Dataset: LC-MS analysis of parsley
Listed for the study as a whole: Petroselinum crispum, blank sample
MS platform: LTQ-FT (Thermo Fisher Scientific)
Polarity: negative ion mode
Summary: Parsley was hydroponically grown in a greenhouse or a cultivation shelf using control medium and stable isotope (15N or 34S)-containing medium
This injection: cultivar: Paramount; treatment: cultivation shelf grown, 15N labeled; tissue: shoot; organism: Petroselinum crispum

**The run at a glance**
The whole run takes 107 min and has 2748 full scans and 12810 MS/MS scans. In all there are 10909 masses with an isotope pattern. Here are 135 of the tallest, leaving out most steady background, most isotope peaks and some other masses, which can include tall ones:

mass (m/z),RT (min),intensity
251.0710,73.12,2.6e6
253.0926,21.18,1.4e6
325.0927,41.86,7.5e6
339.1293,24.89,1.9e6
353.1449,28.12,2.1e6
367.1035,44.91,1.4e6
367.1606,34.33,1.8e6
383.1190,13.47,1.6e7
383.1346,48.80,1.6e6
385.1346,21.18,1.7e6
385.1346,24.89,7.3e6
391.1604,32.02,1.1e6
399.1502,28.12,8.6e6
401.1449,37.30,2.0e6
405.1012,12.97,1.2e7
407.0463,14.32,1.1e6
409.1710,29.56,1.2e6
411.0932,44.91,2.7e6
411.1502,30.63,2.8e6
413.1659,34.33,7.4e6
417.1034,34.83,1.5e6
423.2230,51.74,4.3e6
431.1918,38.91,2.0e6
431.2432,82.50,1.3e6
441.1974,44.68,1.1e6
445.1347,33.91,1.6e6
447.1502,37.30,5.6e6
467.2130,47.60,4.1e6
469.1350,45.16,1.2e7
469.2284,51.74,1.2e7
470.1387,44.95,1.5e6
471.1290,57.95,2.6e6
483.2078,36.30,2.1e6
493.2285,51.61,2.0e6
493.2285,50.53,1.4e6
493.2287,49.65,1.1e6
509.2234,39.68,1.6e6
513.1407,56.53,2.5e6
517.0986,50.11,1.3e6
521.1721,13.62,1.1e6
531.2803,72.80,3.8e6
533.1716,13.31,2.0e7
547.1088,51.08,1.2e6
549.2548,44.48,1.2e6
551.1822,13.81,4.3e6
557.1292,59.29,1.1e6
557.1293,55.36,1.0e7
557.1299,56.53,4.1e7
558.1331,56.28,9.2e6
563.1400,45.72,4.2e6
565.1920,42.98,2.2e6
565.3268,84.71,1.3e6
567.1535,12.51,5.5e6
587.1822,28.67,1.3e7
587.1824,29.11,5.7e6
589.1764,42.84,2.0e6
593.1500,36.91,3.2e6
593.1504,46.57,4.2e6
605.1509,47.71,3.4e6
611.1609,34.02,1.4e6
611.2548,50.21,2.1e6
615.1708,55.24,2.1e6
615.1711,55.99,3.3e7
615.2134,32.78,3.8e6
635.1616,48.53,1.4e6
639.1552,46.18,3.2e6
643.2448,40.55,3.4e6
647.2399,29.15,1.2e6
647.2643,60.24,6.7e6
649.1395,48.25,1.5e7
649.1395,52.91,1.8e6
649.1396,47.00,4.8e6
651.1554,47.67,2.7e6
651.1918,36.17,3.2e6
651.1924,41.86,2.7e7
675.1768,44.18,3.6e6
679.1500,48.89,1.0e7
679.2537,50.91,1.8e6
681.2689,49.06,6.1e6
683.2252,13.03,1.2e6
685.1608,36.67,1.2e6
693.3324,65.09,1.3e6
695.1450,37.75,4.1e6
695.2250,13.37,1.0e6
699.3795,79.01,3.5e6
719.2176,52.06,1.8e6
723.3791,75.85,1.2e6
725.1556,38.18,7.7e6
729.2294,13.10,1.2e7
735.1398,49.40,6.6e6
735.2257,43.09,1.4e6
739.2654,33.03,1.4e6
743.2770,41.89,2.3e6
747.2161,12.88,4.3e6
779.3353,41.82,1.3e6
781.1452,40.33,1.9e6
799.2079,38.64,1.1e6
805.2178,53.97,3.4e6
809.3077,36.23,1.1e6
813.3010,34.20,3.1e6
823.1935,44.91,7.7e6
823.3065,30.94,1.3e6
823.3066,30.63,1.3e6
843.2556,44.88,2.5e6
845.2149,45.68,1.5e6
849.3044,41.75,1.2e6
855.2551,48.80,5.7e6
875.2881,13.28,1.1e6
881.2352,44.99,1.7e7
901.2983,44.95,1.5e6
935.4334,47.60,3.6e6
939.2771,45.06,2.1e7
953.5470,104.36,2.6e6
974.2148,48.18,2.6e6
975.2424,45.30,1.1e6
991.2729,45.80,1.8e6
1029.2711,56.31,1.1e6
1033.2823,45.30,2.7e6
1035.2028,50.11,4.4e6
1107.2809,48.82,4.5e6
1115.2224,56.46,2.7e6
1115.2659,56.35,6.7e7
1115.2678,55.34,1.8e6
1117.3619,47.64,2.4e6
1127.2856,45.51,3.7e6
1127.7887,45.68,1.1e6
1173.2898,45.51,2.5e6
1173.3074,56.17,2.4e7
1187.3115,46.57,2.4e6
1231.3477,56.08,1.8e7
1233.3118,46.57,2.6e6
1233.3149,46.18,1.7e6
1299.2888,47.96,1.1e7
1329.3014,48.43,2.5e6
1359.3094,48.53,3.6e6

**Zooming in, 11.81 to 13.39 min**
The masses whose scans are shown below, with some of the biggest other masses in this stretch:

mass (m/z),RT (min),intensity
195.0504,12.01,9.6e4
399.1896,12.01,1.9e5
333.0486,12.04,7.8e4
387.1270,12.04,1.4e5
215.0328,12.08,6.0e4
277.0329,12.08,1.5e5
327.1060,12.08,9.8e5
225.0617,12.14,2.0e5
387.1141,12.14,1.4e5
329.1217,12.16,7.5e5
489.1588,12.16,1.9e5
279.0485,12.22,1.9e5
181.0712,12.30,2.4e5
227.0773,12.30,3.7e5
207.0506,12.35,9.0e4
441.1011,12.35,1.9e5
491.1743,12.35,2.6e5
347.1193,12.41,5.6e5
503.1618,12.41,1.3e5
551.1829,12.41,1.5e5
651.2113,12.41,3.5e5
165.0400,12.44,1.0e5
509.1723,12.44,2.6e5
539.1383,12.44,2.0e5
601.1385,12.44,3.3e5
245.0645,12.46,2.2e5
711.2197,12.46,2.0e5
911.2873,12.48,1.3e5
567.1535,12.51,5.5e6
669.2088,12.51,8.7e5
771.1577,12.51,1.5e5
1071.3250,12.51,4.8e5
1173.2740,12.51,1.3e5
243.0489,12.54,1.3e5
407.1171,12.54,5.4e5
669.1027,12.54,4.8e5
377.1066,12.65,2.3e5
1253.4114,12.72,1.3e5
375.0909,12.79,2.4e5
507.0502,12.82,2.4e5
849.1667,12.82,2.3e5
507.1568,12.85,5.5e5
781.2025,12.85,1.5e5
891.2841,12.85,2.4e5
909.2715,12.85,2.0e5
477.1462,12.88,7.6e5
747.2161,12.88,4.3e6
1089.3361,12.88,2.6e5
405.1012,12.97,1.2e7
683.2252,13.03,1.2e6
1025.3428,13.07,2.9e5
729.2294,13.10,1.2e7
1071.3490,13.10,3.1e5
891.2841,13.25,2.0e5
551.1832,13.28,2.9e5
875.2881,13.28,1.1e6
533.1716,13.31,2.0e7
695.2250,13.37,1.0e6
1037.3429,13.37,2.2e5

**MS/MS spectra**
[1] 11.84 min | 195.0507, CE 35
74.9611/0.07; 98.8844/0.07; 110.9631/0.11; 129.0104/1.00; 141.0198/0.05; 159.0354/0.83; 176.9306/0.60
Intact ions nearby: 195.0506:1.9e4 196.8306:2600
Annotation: Best ion formula, uncertain: C6H11O7-. Much of the strong signal is not assigned to this ion.

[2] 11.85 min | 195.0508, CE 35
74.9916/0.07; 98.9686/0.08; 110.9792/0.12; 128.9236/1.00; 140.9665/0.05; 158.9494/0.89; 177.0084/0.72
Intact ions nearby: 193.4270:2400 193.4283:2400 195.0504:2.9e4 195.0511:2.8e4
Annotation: Best ion formula, uncertain: C6H11O7-. This scan alone may not settle the call. Much of the strong signal is not assigned to this ion.

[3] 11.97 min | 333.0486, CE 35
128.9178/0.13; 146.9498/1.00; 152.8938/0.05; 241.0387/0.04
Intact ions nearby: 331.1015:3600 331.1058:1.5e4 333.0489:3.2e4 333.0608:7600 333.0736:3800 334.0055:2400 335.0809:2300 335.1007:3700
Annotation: Reads as inorganic or metal-containing ion.

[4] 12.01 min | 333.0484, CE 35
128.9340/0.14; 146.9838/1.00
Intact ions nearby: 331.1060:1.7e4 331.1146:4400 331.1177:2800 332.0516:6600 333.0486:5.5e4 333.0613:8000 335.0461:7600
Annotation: Reads as inorganic or metal-containing ion.

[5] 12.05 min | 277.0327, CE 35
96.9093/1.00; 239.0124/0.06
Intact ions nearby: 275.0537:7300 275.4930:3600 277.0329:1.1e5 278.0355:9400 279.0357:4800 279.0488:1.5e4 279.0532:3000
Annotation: Reads as inorganic or metal-containing ion.

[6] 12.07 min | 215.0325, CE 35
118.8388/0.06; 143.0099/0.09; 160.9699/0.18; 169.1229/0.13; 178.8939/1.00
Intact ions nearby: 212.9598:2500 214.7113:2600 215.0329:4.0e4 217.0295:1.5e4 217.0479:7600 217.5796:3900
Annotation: Best ion formula, uncertain: C5H12O7P-. Much of the strong signal is not assigned to this ion.

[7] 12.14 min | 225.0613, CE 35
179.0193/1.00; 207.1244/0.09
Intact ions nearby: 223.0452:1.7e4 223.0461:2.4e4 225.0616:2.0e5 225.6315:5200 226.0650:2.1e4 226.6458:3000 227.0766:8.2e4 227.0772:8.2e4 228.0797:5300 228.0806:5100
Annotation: Best ion formula, uncertain: C7H13O8-.
Assigned peaks: m/z 179.0193 C5H7O7- (loss of C2H6O)

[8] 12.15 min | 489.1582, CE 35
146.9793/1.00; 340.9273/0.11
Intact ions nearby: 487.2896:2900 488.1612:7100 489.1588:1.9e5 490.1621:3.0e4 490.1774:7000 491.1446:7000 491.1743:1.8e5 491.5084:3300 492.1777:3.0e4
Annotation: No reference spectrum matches. Candidate ion formulas, none certain: C24H24F3N4O2S- 0.15.

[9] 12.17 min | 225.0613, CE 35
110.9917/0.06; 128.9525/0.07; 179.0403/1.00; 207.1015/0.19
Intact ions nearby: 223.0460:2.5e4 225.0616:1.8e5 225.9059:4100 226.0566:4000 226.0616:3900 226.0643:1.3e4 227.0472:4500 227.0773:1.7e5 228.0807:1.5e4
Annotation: Best ion formula, uncertain: C7H13O8-. This scan alone may not settle the call. Much of the strong signal is not assigned to this ion.

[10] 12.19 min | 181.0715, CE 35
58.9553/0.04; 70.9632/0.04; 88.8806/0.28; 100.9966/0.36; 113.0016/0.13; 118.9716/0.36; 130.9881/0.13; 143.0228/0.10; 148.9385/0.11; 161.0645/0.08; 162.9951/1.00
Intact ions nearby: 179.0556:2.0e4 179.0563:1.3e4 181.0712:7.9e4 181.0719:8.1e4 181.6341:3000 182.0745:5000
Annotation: Best ion formula, uncertain: C6H13O6-. This scan alone may not settle the call. Much of the strong signal is not assigned to this ion. The spectrum may be mixed.

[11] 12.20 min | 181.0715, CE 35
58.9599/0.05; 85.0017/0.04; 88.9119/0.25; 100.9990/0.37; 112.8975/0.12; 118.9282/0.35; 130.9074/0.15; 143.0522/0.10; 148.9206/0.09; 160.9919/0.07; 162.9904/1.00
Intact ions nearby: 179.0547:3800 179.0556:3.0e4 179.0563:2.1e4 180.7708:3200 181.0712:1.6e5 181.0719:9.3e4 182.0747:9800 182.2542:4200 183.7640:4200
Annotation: Best ion formula, uncertain: C6H13O6-. Much of the strong signal is not assigned to this ion.

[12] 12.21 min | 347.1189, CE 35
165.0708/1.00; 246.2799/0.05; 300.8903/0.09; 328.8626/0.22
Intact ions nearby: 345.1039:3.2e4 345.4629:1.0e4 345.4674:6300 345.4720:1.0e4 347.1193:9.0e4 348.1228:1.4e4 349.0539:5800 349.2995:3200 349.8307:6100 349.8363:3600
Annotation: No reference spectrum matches. Candidate ion formulas, none certain: C24H15N2O- 0.50.

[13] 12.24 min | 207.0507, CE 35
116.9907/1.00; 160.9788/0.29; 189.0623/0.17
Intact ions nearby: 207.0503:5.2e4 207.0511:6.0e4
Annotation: Best ion formula, uncertain: C7H11O7-. Another ion of the same compound would help confirm this. Much of the strong signal is not assigned to this ion.

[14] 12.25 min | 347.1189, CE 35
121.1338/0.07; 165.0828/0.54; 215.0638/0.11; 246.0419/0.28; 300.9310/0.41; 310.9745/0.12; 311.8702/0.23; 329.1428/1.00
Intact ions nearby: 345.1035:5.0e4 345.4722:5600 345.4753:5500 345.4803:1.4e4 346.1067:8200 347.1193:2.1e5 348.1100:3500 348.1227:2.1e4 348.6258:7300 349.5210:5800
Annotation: Best ion formula, uncertain: C16H19N4O3S-. Much of the strong signal is not assigned to this ion.

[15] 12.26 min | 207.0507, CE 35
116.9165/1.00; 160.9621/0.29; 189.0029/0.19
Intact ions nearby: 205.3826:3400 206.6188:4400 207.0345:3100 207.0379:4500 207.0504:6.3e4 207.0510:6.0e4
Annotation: Best ion formula, uncertain: C7H11O7-. Another ion of the same compound would help confirm this. Much of the strong signal is not assigned to this ion. The spectrum may be mixed.

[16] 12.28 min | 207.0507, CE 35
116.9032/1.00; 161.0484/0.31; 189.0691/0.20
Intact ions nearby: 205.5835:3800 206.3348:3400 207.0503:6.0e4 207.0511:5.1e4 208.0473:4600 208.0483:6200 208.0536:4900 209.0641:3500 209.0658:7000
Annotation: Best ion formula, uncertain: C7H11O7-. Much of the strong signal is not assigned to this ion. The spectrum may be mixed.

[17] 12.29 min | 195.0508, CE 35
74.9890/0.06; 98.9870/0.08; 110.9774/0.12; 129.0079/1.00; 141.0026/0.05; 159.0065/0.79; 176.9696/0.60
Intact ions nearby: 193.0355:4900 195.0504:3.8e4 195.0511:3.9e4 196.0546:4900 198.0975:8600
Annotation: Best ion formula, uncertain: C6H11O7-. This scan alone may not settle the call. Much of the strong signal is not assigned to this ion.

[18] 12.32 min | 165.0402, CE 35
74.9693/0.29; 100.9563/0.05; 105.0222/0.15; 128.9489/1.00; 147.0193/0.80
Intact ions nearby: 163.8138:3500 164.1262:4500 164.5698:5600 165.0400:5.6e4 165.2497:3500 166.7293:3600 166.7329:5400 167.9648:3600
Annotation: Best ion formula, uncertain: C5H9O6-. Much of the strong signal is not assigned to this ion.

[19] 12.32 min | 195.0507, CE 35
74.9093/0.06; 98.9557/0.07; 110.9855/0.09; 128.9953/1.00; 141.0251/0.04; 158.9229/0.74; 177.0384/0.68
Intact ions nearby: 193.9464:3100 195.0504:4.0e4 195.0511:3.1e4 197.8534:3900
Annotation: Best ion formula, uncertain: C6H11O7-. This scan alone may not settle the call. Much of the strong signal is not assigned to this ion.

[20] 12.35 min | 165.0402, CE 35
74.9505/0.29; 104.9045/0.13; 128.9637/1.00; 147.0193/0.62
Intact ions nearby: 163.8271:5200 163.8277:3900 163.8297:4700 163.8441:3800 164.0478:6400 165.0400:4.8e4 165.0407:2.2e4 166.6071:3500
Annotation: Best ion formula, uncertain: C5H9O6-. This scan alone may not settle the call. Much of the strong signal is not assigned to this ion.

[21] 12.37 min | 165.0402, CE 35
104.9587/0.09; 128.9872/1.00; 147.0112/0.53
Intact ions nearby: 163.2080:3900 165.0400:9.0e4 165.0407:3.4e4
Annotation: Best ion formula, uncertain: C5H9O6-. Much of the strong signal is not assigned to this ion.

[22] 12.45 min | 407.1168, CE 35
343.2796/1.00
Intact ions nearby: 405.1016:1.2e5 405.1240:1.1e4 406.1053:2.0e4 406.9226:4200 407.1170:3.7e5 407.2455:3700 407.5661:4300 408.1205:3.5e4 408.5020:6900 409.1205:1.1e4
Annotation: Best ion formula, uncertain: C20H23O7S-. This scan alone may not settle the call. Much of the strong signal is not assigned to this ion.

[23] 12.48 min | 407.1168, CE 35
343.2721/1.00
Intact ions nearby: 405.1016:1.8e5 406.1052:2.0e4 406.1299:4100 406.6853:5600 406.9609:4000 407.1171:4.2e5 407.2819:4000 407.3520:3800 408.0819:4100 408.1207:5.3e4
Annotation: Best ion formula, uncertain: C20H23O7S-. This scan alone may not settle the call. Much of the strong signal is not assigned to this ion.

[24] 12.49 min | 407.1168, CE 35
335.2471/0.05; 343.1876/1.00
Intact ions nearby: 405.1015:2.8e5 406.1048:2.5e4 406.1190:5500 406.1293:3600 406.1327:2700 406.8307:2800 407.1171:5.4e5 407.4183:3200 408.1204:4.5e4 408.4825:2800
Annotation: Best ion formula, uncertain: C20H23O7S-. This scan alone may not settle the call. Much of the strong signal is not assigned to this ion.

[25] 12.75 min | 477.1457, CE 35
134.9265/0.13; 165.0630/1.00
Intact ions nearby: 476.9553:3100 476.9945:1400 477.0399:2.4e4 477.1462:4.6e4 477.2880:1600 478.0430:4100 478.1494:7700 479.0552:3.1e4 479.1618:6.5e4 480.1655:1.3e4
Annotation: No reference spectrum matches. Candidate ion formulas, none certain: C17H25N4O12- 0.09.

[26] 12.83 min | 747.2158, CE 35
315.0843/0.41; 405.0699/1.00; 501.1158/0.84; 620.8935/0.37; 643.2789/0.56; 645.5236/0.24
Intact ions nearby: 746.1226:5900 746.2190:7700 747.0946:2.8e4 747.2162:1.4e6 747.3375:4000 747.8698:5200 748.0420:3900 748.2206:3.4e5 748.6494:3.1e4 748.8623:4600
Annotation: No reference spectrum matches. Candidate ion formulas, none certain: C46H36FN2O3S2- 0.11.

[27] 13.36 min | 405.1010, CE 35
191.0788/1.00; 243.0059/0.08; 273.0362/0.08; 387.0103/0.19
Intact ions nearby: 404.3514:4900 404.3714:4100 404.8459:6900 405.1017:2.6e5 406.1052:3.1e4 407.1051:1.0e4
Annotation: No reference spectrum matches. No confident formula.

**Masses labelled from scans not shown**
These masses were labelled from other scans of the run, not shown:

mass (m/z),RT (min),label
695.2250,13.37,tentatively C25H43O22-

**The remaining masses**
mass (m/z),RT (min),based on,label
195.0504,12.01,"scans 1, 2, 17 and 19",tentatively C6H11O7- (the spectrum may be mixed)
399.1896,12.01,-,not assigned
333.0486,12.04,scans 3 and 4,probably an inorganic or metal-containing ion
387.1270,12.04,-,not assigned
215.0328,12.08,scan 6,tentatively C5H12O7P- (the spectrum may be mixed)
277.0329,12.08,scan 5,probably an inorganic or metal-containing ion
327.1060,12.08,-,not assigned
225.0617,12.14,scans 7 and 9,tentatively C7H13O8-
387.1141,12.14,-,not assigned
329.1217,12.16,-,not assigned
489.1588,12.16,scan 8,not assigned
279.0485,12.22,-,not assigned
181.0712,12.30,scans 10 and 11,tentatively C6H13O6- (the spectrum may be mixed)
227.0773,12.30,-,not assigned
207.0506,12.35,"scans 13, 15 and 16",tentatively C7H11O7- (the spectrum may be mixed)
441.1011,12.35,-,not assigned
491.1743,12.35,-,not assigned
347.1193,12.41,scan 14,tentatively C16H19N4O3S- (the spectrum may be mixed)
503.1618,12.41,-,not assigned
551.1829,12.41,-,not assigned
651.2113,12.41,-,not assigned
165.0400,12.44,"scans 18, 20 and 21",tentatively C5H9O6- (the spectrum may be mixed)
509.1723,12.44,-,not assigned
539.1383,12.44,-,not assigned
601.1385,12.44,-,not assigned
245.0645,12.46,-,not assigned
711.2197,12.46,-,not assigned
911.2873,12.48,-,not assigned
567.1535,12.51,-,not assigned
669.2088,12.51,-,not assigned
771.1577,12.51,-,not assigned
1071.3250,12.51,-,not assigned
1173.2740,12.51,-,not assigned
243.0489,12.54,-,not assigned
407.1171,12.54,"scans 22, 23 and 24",tentatively C20H23O7S- (the spectrum may be mixed)
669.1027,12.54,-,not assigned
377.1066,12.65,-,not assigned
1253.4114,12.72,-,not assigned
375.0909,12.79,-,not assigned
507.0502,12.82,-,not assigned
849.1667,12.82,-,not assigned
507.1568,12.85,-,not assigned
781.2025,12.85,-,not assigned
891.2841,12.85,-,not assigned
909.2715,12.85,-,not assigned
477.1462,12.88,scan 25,not assigned
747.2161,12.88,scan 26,not assigned
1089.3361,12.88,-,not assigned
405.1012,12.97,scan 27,not assigned
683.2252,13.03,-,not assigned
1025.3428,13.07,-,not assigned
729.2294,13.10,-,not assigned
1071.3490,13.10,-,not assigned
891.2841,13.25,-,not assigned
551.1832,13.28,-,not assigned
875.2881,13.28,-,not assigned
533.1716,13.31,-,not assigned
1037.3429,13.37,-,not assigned